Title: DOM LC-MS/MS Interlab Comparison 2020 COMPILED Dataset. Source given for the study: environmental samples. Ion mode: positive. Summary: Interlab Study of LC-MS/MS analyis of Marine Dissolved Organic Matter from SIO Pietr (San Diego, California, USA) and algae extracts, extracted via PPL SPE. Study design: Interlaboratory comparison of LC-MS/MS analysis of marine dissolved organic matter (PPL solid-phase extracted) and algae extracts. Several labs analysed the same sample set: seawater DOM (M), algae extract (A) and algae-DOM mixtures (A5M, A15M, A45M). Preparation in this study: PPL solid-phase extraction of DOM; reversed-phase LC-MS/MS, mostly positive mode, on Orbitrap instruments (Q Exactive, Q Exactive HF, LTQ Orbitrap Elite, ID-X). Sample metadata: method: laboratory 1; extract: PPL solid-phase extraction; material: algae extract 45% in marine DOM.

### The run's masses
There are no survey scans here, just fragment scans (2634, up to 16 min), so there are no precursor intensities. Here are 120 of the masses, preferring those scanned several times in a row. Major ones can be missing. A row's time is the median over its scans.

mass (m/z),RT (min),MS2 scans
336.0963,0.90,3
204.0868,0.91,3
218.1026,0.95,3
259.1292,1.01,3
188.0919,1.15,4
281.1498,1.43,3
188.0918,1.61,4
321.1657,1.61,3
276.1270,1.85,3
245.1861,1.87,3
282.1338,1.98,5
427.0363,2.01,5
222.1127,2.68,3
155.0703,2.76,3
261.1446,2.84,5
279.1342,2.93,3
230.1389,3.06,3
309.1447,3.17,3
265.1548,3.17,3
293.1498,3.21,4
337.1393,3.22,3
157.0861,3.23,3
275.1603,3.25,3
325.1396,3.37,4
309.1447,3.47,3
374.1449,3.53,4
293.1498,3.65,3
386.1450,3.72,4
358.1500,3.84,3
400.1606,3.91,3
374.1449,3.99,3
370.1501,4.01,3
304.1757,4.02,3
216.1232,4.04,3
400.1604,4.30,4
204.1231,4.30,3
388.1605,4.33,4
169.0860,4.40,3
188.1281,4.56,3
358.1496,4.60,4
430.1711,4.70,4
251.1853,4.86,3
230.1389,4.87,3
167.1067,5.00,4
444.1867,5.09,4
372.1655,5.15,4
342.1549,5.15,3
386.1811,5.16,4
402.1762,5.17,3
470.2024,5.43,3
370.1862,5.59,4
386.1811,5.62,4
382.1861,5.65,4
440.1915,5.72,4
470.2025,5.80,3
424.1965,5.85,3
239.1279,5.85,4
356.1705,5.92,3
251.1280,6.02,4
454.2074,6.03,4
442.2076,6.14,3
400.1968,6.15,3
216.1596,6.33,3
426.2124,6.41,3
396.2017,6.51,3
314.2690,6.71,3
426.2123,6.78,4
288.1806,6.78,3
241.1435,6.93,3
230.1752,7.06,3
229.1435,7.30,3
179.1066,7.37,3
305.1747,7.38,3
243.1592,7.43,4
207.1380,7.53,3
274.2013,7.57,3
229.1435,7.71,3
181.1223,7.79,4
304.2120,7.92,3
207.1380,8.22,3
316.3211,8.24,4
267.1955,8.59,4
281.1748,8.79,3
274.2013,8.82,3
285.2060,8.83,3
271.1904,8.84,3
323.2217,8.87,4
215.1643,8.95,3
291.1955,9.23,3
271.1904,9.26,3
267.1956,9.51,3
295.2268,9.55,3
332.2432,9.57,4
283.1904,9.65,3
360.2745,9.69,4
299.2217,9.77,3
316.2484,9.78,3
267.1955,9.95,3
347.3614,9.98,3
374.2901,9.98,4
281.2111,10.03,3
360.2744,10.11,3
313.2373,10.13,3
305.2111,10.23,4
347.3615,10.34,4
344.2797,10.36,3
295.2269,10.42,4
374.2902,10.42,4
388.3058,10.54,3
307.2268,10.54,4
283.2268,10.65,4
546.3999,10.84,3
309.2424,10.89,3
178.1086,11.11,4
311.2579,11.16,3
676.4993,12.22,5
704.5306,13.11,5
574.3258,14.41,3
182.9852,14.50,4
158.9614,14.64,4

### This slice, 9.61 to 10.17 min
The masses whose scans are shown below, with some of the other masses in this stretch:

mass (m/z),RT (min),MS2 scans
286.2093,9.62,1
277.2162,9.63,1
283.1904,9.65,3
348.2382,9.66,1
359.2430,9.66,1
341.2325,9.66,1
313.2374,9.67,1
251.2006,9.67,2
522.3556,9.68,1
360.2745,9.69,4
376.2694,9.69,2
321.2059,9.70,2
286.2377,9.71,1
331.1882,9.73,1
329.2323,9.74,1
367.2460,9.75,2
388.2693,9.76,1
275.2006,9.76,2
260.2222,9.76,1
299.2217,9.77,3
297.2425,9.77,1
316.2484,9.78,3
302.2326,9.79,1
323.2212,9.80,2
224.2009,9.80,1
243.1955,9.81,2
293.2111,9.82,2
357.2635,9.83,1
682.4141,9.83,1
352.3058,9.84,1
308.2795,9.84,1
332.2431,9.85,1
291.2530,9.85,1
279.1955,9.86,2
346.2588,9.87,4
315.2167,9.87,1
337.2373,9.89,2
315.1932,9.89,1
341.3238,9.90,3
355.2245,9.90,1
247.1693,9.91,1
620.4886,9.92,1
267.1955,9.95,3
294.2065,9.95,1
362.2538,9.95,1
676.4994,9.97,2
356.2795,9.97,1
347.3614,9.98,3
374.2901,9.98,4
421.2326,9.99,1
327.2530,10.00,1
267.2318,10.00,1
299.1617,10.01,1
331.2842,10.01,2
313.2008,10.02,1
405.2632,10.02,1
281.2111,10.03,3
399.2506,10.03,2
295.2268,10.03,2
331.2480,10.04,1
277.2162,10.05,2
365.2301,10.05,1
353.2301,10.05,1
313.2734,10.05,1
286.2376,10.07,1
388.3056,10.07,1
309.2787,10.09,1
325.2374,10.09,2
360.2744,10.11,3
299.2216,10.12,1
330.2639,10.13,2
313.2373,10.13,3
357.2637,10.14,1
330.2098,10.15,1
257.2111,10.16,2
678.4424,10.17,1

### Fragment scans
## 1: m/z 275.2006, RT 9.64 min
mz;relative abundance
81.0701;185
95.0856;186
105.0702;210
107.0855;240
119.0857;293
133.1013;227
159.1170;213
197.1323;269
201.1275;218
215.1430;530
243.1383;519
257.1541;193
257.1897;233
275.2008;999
The ion is C18H27O2+. (p = 1.00).
Peak formulas, by exact mass: 275.2008 C18H27O2+ precursor; 257.1897 C18H25O+; 215.1430 C15H19O+; 201.1275 C14H17O+; 197.1323 C15H17+; 159.1170 C12H15+; 133.1013 C10H13+; 119.0857 C9H11+; 107.0855 C8H11+; 105.0702 C8H9+; 95.0856 C7H11+; 81.0701 C6H9+

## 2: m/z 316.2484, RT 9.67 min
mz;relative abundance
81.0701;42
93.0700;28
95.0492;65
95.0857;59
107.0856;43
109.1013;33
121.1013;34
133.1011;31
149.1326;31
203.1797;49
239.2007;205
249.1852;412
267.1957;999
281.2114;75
The ion is C17H34NO4+. (p = 1.00).
Peak formulas, by exact mass: 281.2114 C17H29O3+; 267.1957 C16H27O3+; 249.1852 C16H25O2+; 239.2007 C15H27O2+; 203.1797 C15H23+; 107.0856 C8H11+; 95.0857 C7H11+; 95.0492 C6H7O+; 81.0701 C6H9+

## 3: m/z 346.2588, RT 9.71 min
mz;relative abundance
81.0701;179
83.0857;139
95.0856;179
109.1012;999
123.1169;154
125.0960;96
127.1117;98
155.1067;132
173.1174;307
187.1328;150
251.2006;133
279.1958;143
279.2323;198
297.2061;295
The ion is C18H36NO5+. (p = 0.99).
Peak formulas, by exact mass: 297.2061 C17H29O4+; 279.1958 C17H27O3+; 251.2006 C16H27O2+; 187.1328 C10H19O3+; 173.1174 C9H17O3+; 155.1067 C9H15O2+; 127.1117 C8H15O+; 125.0960 C8H13O+; 123.1169 C9H15+; 109.1012 C8H13+; 95.0856 C7H11+; 83.0857 C6H11+; 81.0701 C6H9+

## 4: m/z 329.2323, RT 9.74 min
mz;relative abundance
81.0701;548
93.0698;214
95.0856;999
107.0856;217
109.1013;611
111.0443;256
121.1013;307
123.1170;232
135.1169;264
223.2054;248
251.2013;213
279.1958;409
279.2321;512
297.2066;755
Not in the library, but it fragments like a known compound (O=C(O)CCCCCCCCCCC(=O)CCCCC(=O)O) offset by +14.0157 = +CH2. Likely C18H32O5, observed as [M+H]+. The link is tentative.
Peak formulas, by exact mass: 297.2066 C17H29O4+; 279.1958 C17H27O3+; 251.2013 C16H27O2+; 135.1169 C10H15+; 123.1170 C9H15+; 109.1013 C8H13+; 107.0856 C8H11+; 95.0856 C7H11+; 93.0698 C7H9+; 81.0701 C6H9+

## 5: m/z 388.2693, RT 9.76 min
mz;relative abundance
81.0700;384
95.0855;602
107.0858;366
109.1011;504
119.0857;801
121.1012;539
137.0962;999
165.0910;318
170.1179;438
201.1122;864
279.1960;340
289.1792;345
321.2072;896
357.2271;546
The ion is C20H38NO6+. (p = 1.00).
Peak formulas, by exact mass: 357.2271 C19H33O6+; 321.2072 C19H29O4+; 289.1792 C18H25O3+; 279.1960 C17H27O3+; 201.1122 C10H17O4+; 170.1179 C9H16NO2+; 165.0910 C10H13O2+; 137.0962 C9H13O+; 119.0857 C9H11+; 109.1011 C8H13+; 107.0858 C8H11+; 95.0855 C7H11+; 81.0700 C6H9+

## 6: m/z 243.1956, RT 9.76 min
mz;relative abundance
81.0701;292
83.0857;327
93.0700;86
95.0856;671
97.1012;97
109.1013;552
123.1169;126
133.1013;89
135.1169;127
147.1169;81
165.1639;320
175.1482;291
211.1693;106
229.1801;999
Ion C14H27O3+, likely [M+H]+ of C14H26O3; structure open. (p = 0.98).
Structure candidates for C14H26O3 [M+H]+, most likely first: methyl 11-oxotridecanoate, CCC(=O)CCCCCCCCCC(=O)OC, p=0.14; other, p=0.86
Peak formulas, by exact mass: 229.1801 C13H25O3+; 211.1693 C13H23O2+; 175.1482 C13H19+; 165.1639 C12H21+; 147.1169 C11H15+; 133.1013 C10H13+; 123.1169 C9H15+; 109.1013 C8H13+; 97.1012 C7H13+; 95.0856 C7H11+; 93.0700 C7H9+; 83.0857 C6H11+; 81.0701 C6H9+

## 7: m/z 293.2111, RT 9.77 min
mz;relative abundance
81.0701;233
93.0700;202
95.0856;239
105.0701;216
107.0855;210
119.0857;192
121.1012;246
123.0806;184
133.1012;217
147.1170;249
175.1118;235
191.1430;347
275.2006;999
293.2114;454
The ion is C18H29O3+. (p = 0.99).
Peak formulas, by exact mass: 293.2114 C18H29O3+ precursor; 275.2006 C18H27O2+; 191.1430 C13H19O+; 175.1118 C12H15O+; 147.1170 C11H15+; 133.1012 C10H13+; 123.0806 C8H11O+; 119.0857 C9H11+; 107.0855 C8H11+; 105.0701 C8H9+; 95.0856 C7H11+; 93.0700 C7H9+; 81.0701 C6H9+

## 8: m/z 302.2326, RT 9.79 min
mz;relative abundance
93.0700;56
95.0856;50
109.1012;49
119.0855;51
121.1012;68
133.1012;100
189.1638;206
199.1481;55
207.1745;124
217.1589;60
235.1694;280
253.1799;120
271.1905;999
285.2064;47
The ion is C16H32NO4+. (p = 1.00).
Peak formulas, by exact mass: 285.2064 C16H29O4+; 271.1905 C15H27O4+; 253.1799 C15H25O3+; 235.1694 C15H23O2+; 217.1589 C15H21O+; 207.1745 C14H23O+; 199.1481 C15H19+; 189.1638 C14H21+; 133.1012 C10H13+; 119.0855 C9H11+; 109.1012 C8H13+; 95.0856 C7H11+; 93.0700 C7H9+

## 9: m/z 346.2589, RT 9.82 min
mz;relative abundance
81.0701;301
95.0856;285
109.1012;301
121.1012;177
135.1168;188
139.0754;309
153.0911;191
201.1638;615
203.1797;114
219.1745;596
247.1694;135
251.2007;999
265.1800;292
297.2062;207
The ion is C18H36NO5+. (p = 1.00).
Peak formulas, by exact mass: 297.2062 C17H29O4+; 265.1800 C16H25O3+; 251.2007 C16H27O2+; 247.1694 C16H23O2+; 219.1745 C15H23O+; 203.1797 C15H23+; 201.1638 C15H21+; 153.0911 C9H13O2+; 139.0754 C8H11O2+; 135.1168 C10H15+; 109.1012 C8H13+; 95.0856 C7H11+; 81.0701 C6H9+

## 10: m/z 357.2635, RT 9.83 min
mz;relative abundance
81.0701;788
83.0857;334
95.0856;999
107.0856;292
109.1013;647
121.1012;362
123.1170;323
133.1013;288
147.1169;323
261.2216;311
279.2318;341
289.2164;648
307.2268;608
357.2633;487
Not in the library, but it fragments like 8-hydroxy-8-(3-octyloxiran-2-yl)octanoic acid (CCCCCCCCC1OC1C(O)CCCCCCC(=O)O) offset by +42.0106 = +C2H2O. That gives C20H36O5 ([M+H]+). The link is tentative.
Peak formulas, by exact mass: 357.2633 C20H37O5+ precursor; 279.2318 C18H31O2+; 261.2216 C18H29O+; 147.1169 C11H15+; 123.1170 C9H15+; 109.1013 C8H13+; 107.0856 C8H11+; 95.0856 C7H11+; 83.0857 C6H11+; 81.0701 C6H9+

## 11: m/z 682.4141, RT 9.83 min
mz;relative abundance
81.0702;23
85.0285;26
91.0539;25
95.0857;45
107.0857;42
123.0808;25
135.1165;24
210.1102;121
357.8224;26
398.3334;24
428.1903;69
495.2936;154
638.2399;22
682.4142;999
Ranked ion formulas (unconfirmed): C34H61NNaO11+, score 0.42. By mass alone: 135.1165 C10H15+, 123.0808 C8H11O+, 107.0857 C8H11+, 95.0857 C7H11+, 91.0539 C7H7+, 85.0285 C4H5O2+, 81.0702 C6H9+. Possible markers: 91.0539 (benzyl or tropylium).

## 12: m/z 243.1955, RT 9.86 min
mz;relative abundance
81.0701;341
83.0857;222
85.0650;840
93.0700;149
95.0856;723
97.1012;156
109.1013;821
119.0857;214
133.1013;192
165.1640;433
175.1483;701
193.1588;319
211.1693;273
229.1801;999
The ion is C14H27O3+. (p = 1.00).
Peak formulas, by exact mass: 229.1801 C13H25O3+; 211.1693 C13H23O2+; 193.1588 C13H21O+; 175.1483 C13H19+; 165.1640 C12H21+; 133.1013 C10H13+; 119.0857 C9H11+; 109.1013 C8H13+; 97.1012 C7H13+; 95.0856 C7H11+; 93.0700 C7H9+; 85.0650 C5H9O+; 83.0857 C6H11+; 81.0701 C6H9+

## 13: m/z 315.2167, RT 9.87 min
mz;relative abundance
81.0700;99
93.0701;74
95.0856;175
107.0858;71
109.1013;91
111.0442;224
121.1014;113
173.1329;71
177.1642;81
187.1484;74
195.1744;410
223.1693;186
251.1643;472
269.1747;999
Ion C17H31O5+, likely [M+H]+ of C17H30O5; structure open. (p = 0.87).
Peak formulas, by exact mass: 269.1747 C15H25O4+; 251.1643 C15H23O3+; 223.1693 C14H23O2+; 195.1744 C13H23O+; 187.1484 C14H19+; 177.1642 C13H21+; 173.1329 C13H17+; 111.0442 C6H7O2+; 109.1013 C8H13+; 107.0858 C8H11+; 95.0856 C7H11+; 93.0701 C7H9+; 81.0700 C6H9+

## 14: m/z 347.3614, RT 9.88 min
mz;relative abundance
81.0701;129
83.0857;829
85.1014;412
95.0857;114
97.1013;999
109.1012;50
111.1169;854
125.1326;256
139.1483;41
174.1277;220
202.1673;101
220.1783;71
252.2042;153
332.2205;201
By mass alone: 125.1326 C9H17+, 111.1169 C8H15+, 97.1013 C7H13+, 95.0857 C7H11+, 85.1014 C6H13+, 83.0857 C6H11+, 81.0701 C6H9+.

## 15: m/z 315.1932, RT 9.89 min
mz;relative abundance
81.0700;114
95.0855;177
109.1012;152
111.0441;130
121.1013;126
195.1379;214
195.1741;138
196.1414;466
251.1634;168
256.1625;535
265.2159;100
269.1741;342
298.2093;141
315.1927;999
The ion is C18H28NaO3+. Another ion of the same compound would help confirm this.

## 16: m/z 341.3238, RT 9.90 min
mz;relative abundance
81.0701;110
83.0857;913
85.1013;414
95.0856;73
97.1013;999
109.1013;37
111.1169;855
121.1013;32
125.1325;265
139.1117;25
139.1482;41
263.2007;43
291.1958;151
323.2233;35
Ion C22H45S+, likely [M+H]+ of C22H44S; structure open. (p = 0.84).
Peak formulas, by exact mass: 139.1482 C10H19+; 125.1325 C9H17+; 111.1169 C8H15+; 97.1013 C7H13+; 95.0856 C7H11+; 85.1013 C6H13+; 83.0857 C6H11+; 81.0701 C6H9+

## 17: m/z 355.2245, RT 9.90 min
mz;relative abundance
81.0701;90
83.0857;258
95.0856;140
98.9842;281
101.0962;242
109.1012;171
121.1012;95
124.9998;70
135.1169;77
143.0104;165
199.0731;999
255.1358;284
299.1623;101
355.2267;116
Ion C16H36O6P+, likely [M+H]+ of C16H35O6P; structure open. (p = 0.96).
Structure candidates for C16H35O6P [M+H]+, most likely first: CCCCOCCOP(=O)(OCCCC)OCCOCCCC (in silico), p=0.22; other, p=0.78
Peak formulas, by exact mass: 355.2267 C16H36O6P+ precursor; 299.1623 C12H28O6P+; 255.1358 C10H24O5P+; 199.0731 C6H16O5P+; 143.0104 C2H8O5P+; 135.1169 C10H15+; 124.9998 C2H6O4P+; 109.1012 C8H13+; 101.0962 C6H13O+; 98.9842 H4O4P+; 95.0856 C7H11+; 83.0857 C6H11+; 81.0701 C6H9+

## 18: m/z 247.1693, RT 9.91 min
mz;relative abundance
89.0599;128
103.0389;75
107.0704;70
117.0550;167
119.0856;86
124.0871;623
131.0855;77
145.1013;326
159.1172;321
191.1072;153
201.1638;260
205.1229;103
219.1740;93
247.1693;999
The ion is C16H23O2+. (p = 1.00).
Peak formulas, by exact mass: 247.1693 C16H23O2+ precursor; 219.1740 C15H23O+; 205.1229 C13H17O2+; 201.1638 C15H21+; 191.1072 C12H15O2+; 159.1172 C12H15+; 145.1013 C11H13+; 131.0855 C10H11+; 119.0856 C9H11+

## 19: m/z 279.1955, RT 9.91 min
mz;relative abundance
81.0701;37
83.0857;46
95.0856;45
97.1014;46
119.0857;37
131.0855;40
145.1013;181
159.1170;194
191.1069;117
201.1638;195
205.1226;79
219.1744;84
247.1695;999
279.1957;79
The ion is C17H27O3+. (p = 1.00).
Peak formulas, by exact mass: 279.1957 C17H27O3+ precursor; 247.1695 C16H23O2+; 219.1744 C15H23O+; 205.1226 C13H17O2+; 201.1638 C15H21+; 191.1069 C12H15O2+; 159.1170 C12H15+; 145.1013 C11H13+; 131.0855 C10H11+; 97.1014 C7H13+; 95.0856 C7H11+; 83.0857 C6H11+

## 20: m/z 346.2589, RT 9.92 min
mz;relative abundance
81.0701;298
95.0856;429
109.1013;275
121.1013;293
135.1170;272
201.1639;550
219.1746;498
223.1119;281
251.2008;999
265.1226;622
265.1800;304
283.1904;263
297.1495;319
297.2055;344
Ion C18H36NO5+, likely [M+NH4]+ of C18H32O5; structure open. (p = 0.95).
Peak formulas, by exact mass: 297.2055 C17H29O4+; 283.1904 C16H27O4+; 265.1800 C16H25O3+; 251.2008 C16H27O2+; 219.1746 C15H23O+; 201.1639 C15H21+; 135.1170 C10H15+; 109.1013 C8H13+; 95.0856 C7H11+; 81.0701 C6H9+

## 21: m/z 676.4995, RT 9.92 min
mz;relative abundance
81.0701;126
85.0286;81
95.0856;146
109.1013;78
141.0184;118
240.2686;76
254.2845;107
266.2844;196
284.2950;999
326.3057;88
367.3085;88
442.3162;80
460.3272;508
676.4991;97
Ion C36H70NO10+, likely [M+H]+ of C36H69NO10; structure open. (p = 0.75).
Peak formulas, by exact mass: 676.4991 C36H70NO10+ precursor; 460.3272 C24H46NO7+; 442.3162 C24H44NO6+; 326.3057 C20H40NO2+; 284.2950 C18H38NO+; 266.2844 C18H36N+; 254.2845 C17H36N+; 240.2686 C16H34N+; 141.0184 C6H5O4+; 109.1013 C8H13+; 95.0856 C7H11+; 85.0286 C4H5O2+; 81.0701 C6H9+

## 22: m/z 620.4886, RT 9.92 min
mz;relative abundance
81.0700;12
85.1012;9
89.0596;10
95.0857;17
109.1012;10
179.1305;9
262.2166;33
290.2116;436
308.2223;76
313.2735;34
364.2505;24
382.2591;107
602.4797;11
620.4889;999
Ion formula probably C37H66NO6+. (p = 0.84).
Peak formulas, by exact mass: 620.4889 C37H66NO6+ precursor; 382.2591 C21H36NO5+; 313.2735 C19H37O3+; 308.2223 C18H30NO3+; 290.2116 C18H28NO2+; 262.2166 C17H28NO+

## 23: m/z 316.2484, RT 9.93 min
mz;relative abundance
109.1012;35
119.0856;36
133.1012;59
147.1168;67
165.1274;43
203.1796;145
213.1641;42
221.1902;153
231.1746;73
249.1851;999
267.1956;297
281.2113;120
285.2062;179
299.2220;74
The ion is C17H34NO4+. (p = 1.00).
Peak formulas, by exact mass: 299.2220 C17H31O4+; 285.2062 C16H29O4+; 281.2113 C17H29O3+; 267.1956 C16H27O3+; 249.1851 C16H25O2+; 231.1746 C16H23O+; 221.1902 C15H25O+; 213.1641 C16H21+; 203.1796 C15H23+; 165.1274 C11H17O+; 147.1168 C11H15+; 133.1012 C10H13+

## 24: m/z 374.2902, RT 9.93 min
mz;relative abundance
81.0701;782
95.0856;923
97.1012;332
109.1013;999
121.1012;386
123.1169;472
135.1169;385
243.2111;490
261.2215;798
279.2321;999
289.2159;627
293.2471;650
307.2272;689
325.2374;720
The ion is C20H40NO5+. (p = 1.00).
Peak formulas, by exact mass: 325.2374 C19H33O4+; 307.2272 C19H31O3+; 293.2471 C19H33O2+; 289.2159 C19H29O2+; 279.2321 C18H31O2+; 261.2215 C18H29O+; 243.2111 C18H27+; 135.1169 C10H15+; 123.1169 C9H15+; 109.1013 C8H13+; 97.1012 C7H13+; 95.0856 C7H11+; 81.0701 C6H9+

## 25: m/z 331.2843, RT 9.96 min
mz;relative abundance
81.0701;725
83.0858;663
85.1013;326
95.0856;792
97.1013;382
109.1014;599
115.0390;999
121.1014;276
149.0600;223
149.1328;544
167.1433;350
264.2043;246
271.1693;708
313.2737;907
Ion C19H39O4+, likely [M+H]+ of C19H38O4; structure open. (p = 1.00).
Peak formulas, by exact mass: 313.2737 C19H37O3+; 167.1433 C11H19O+; 149.1328 C11H17+; 115.0390 C5H7O3+; 109.1014 C8H13+; 97.1013 C7H13+; 95.0856 C7H11+; 85.1013 C6H13+; 83.0858 C6H11+; 81.0701 C6H9+

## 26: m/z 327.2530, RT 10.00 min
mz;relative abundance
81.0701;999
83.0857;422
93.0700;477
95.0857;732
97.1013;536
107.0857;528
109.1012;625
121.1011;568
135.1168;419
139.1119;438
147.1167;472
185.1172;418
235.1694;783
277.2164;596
Ion C19H35O4+, likely [M+H]+ of C19H34O4; structure open. (p = 0.84).
Peak formulas, by exact mass: 277.2164 C18H29O2+; 185.1172 C10H17O3+; 147.1167 C11H15+; 139.1119 C9H15O+; 135.1168 C10H15+; 109.1012 C8H13+; 107.0857 C8H11+; 97.1013 C7H13+; 95.0857 C7H11+; 93.0700 C7H9+; 83.0857 C6H11+; 81.0701 C6H9+

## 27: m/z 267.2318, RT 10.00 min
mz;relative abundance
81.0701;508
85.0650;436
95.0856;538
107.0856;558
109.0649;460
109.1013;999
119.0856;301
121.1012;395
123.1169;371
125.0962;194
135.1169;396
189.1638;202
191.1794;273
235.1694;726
Ion C17H31O2+, likely [M+H]+ of C17H30O2; structure open. (p = 0.87).
Peak formulas, by exact mass: 191.1794 C14H23+; 189.1638 C14H21+; 135.1169 C10H15+; 125.0962 C8H13O+; 123.1169 C9H15+; 119.0856 C9H11+; 109.1013 C8H13+; 109.0649 C7H9O+; 107.0856 C8H11+; 95.0856 C7H11+; 85.0650 C5H9O+; 81.0701 C6H9+

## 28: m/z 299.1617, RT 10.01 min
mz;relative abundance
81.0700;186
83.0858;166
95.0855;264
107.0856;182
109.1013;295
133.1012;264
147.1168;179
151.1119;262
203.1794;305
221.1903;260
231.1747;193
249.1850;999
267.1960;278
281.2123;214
The ion is C17H24NaO3+. Another ion of the same compound would help confirm this. (p = 0.95).
Peak formulas, by exact mass: 231.1747 C16H23O+; 203.1794 C15H23+; 151.1119 C10H15O+; 147.1168 C11H15+; 133.1012 C10H13+; 109.1013 C8H13+; 107.0856 C8H11+; 95.0855 C7H11+; 83.0858 C6H11+; 81.0700 C6H9+

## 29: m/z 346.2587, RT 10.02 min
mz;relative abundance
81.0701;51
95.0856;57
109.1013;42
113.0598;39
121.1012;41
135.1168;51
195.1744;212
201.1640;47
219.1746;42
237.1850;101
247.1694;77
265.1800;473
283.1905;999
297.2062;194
Ion C18H36NO5+, likely [M+NH4]+ of C18H32O5; structure open. (p = 0.98).
Peak formulas, by exact mass: 297.2062 C17H29O4+; 283.1905 C16H27O4+; 265.1800 C16H25O3+; 247.1694 C16H23O2+; 237.1850 C15H25O2+; 219.1746 C15H23O+; 201.1640 C15H21+; 195.1744 C13H23O+; 135.1168 C10H15+; 109.1013 C8H13+; 95.0856 C7H11+; 81.0701 C6H9+

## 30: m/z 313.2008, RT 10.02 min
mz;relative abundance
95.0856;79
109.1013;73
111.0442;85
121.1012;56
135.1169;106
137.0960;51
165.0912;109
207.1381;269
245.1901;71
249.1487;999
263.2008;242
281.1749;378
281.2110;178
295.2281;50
Ion C17H29O5+, likely [M+H]+ of C17H28O5; structure open. (p = 0.83).
Peak formulas, by exact mass: 281.1749 C16H25O4+; 249.1487 C15H21O3+; 207.1381 C13H19O2+; 165.0912 C10H13O2+; 137.0960 C9H13O+; 135.1169 C10H15+; 111.0442 C6H7O2+; 109.1013 C8H13+; 95.0856 C7H11+

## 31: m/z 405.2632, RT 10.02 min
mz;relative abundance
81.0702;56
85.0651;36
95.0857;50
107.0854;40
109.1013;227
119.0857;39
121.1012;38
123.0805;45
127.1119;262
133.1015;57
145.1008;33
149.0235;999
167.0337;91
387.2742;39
Ion C24H37O5+, likely [M+H]+ of C24H36O5; structure open. (p = 0.94).
Structure candidates for C24H36O5 [M+H]+, most likely first: 2-O-octanoyl 1-O-octyl benzene-1,2-dicarboxylate, CCCCCCCCOC(=O)c1ccccc1C(=O)OC(=O)CCCCCCC, p=0.07; CCCCC(CC)COC(=O)c1ccccc1C(=O)OCC(CC)CCC(C)=O (in silico), p=0.05; CCCCCCCCOC(=O)c1ccccc1C(=O)OCCCCCCCC=O (in silico), p=0.03; other, p=0.85
Peak formulas, by exact mass: 167.0337 C8H7O4+; 149.0235 C8H5O3+; 133.1015 C10H13+; 127.1119 C8H15O+; 123.0805 C8H11O+; 109.1013 C8H13+; 107.0854 C8H11+; 95.0857 C7H11+; 81.0702 C6H9+

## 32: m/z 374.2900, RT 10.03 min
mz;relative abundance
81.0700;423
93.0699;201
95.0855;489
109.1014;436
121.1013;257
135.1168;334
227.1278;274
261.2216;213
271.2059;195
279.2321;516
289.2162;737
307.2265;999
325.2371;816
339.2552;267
Ion C20H40NO5+, likely [M+NH4]+ of C20H36O5; structure open. (p = 0.97).
Peak formulas, by exact mass: 325.2371 C19H33O4+; 307.2265 C19H31O3+; 289.2162 C19H29O2+; 279.2321 C18H31O2+; 271.2059 C19H27O+; 261.2216 C18H29O+; 135.1168 C10H15+; 109.1014 C8H13+; 95.0855 C7H11+; 93.0699 C7H9+; 81.0700 C6H9+

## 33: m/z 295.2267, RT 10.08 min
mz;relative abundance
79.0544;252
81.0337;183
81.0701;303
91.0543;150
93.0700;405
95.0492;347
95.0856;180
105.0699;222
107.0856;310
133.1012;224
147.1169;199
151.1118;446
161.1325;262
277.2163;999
The ion is C18H31O3+. (p = 1.00).
Peak formulas, by exact mass: 277.2163 C18H29O2+; 161.1325 C12H17+; 151.1118 C10H15O+; 147.1169 C11H15+; 133.1012 C10H13+; 107.0856 C8H11+; 105.0699 C8H9+; 95.0856 C7H11+; 95.0492 C6H7O+; 93.0700 C7H9+; 91.0543 C7H7+; 81.0701 C6H9+; 81.0337 C5H5O+; 79.0544 C6H7+

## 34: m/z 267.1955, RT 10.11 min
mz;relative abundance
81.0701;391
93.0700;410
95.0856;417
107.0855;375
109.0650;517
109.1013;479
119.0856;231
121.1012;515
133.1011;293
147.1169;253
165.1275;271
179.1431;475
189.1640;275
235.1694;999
The ion is C16H27O3+. Possibly formed in the source. (p = 0.99).
Peak formulas, by exact mass: 235.1694 C15H23O2+; 189.1640 C14H21+; 179.1431 C12H19O+; 165.1275 C11H17O+; 147.1169 C11H15+; 133.1011 C10H13+; 119.0856 C9H11+; 109.1013 C8H13+; 109.0650 C7H9O+; 107.0855 C8H11+; 95.0856 C7H11+; 93.0700 C7H9+; 81.0701 C6H9+

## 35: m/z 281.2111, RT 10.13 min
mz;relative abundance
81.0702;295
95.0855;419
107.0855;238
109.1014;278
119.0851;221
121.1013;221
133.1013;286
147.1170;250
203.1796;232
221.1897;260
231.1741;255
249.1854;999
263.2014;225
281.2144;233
The ion is C17H29O3+. (p = 1.00).
Peak formulas, by exact mass: 281.2144 C17H29O3+ precursor; 263.2014 C17H27O2+; 249.1854 C16H25O2+; 231.1741 C16H23O+; 221.1897 C15H25O+; 203.1796 C15H23+; 147.1170 C11H15+; 133.1013 C10H13+; 119.0851 C9H11+; 109.1014 C8H13+; 107.0855 C8H11+; 95.0855 C7H11+; 81.0702 C6H9+

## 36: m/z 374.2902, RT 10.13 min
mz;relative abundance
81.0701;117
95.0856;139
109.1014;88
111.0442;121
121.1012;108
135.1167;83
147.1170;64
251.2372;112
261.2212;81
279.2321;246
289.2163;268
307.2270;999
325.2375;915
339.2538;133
The ion is C20H40NO5+. (p = 1.00).
Peak formulas, by exact mass: 339.2538 C20H35O4+; 325.2375 C19H33O4+; 307.2270 C19H31O3+; 289.2163 C19H29O2+; 279.2321 C18H31O2+; 261.2212 C18H29O+; 251.2372 C17H31O+; 147.1170 C11H15+; 135.1167 C10H15+; 111.0442 C6H7O2+; 109.1014 C8H13+; 95.0856 C7H11+; 81.0701 C6H9+

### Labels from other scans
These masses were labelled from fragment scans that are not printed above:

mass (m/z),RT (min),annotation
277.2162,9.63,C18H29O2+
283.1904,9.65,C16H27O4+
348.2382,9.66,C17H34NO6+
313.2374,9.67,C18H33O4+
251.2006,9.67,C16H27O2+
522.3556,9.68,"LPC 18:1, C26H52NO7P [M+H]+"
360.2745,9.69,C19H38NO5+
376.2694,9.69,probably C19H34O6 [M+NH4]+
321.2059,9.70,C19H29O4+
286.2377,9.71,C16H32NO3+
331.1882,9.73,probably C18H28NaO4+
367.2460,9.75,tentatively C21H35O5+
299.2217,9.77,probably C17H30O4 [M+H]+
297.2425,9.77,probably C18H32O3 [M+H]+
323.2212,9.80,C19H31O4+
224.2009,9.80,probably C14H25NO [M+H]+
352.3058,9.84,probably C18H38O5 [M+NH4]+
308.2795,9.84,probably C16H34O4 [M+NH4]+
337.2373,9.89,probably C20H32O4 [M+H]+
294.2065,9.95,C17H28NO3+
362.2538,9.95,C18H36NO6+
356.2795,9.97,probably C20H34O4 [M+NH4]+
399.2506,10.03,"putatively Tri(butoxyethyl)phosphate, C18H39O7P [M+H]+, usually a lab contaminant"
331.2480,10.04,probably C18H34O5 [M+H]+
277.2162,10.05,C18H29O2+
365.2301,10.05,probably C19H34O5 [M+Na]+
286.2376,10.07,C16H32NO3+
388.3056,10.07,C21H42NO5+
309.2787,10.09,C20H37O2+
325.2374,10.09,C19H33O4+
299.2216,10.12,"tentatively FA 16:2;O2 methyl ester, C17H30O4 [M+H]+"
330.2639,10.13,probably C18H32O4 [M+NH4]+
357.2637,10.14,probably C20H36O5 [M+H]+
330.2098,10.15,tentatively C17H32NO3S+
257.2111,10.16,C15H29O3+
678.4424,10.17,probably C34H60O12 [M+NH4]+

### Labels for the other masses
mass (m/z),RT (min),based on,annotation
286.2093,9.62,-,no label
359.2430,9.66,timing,probably [M+H]+ of the molecule that gives 376.2694 (C19H34O6)
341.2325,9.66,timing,probably [M+H-H2O]+ of the molecule that gives 376.2694 (C19H34O6)
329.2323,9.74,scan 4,probably C18H32O5 [M+H]+
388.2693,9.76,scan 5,C20H38NO6+
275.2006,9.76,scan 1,C18H27O2+
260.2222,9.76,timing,probably [M+NH4]+ of the molecule that gives 243.1955 (C14H26O3)
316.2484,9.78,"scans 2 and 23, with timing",probably [M+NH4]+ of the molecule that gives 299.2217 (C17H30O4)
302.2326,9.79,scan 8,C16H32NO4+
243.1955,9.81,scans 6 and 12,probably C14H26O3 [M+H]+
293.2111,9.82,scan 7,C18H29O3+
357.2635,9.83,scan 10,probably C20H36O5 [M+H]+
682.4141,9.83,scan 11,no label
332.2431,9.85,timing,probably [M+NH4]+ of the molecule that gives 315.2167 (C17H30O5)
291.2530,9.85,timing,probably [M+H]+ of the molecule that gives 308.2795 (C16H34O4)
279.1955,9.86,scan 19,C17H27O3+
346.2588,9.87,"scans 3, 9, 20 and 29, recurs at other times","probably C18H32O5 [M+NH4]+ (perhaps background, or a peak's tail)"
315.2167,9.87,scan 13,probably C17H30O5 [M+H]+
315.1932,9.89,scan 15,probably C18H28NaO3+
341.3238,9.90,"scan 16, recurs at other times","probably C22H44S [M+H]+ (perhaps background, or a peak's tail)"
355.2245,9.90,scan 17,probably C16H35O6P [M+H]+
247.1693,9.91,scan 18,C16H23O2+
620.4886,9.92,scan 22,tentatively C37H66NO6+
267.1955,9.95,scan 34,C16H27O3+
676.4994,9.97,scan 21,probably C36H69NO10 [M+H]+
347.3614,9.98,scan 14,no label
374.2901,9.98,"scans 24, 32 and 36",probably C20H36O5 [M+NH4]+
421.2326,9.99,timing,"probably [M+Na]+ of the molecule that gives 399.2506 (putatively Tri(butoxyethyl)phosphate), usually a lab contaminant"
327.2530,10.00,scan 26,probably C19H34O4 [M+H]+
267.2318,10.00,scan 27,probably C17H30O2 [M+H]+
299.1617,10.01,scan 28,probably C17H24NaO3+
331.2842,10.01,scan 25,probably C19H38O4 [M+H]+
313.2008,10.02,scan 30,probably C17H28O5 [M+H]+
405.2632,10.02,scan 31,probably C24H36O5 [M+H]+
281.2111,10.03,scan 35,C17H29O3+
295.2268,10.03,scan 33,C18H31O3+
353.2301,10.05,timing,probably [M+Na]+ of the molecule that gives 331.2480 (C18H34O5)
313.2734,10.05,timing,probably [M+H-H2O]+ of the molecule that gives 331.2842 (C19H38O4)
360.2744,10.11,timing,probably [M+NH4]+ of the molecule that gives 365.2301 (C19H34O5)
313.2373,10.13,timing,probably [M+H]+ of the molecule that gives 330.2639 (C18H32O4)

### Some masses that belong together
- At 9.69 min, 3 masses probably come from one molecule, C19H34O6: 376.2694 [M+NH4]+, 359.2430 [M+H]+ and 341.2325 [M+H-H2O]+.
- At 9.77 min, 2 masses probably come from one molecule, C17H30O4: 299.2217 [M+H]+ and 316.2484 [M+NH4]+.
- At 9.81 min, 2 masses probably come from one molecule, C14H26O3: 243.1955 [M+H]+ and 260.2222 [M+NH4]+.
- At 9.84 min, 2 masses probably come from one molecule, C16H34O4: 308.2795 [M+NH4]+ and 291.2530 [M+H]+.
- At 9.87 min, 2 masses probably come from one molecule, C17H30O5: 315.2167 [M+H]+ and 332.2431 [M+NH4]+.
- At 10.01 min, 2 masses probably come from one molecule, C19H38O4: 331.2842 [M+H]+ and 313.2734 [M+H-H2O]+.
- At 10.03 min, 2 masses probably come from one molecule, putatively Tri(butoxyethyl)phosphate (C18H39O7P), usually a lab contaminant: 399.2506 [M+H]+ and 421.2326 [M+Na]+.
- At 10.04 min, 2 masses probably come from one molecule, C18H34O5: 331.2480 [M+H]+ and 353.2301 [M+Na]+.
- At 10.05 min, 2 masses probably come from one molecule, C19H34O5: 365.2301 [M+Na]+ and 360.2744 [M+NH4]+.
- At 10.13 min, 2 masses probably come from one molecule, C18H32O4: 330.2639 [M+NH4]+ and 313.2373 [M+H]+.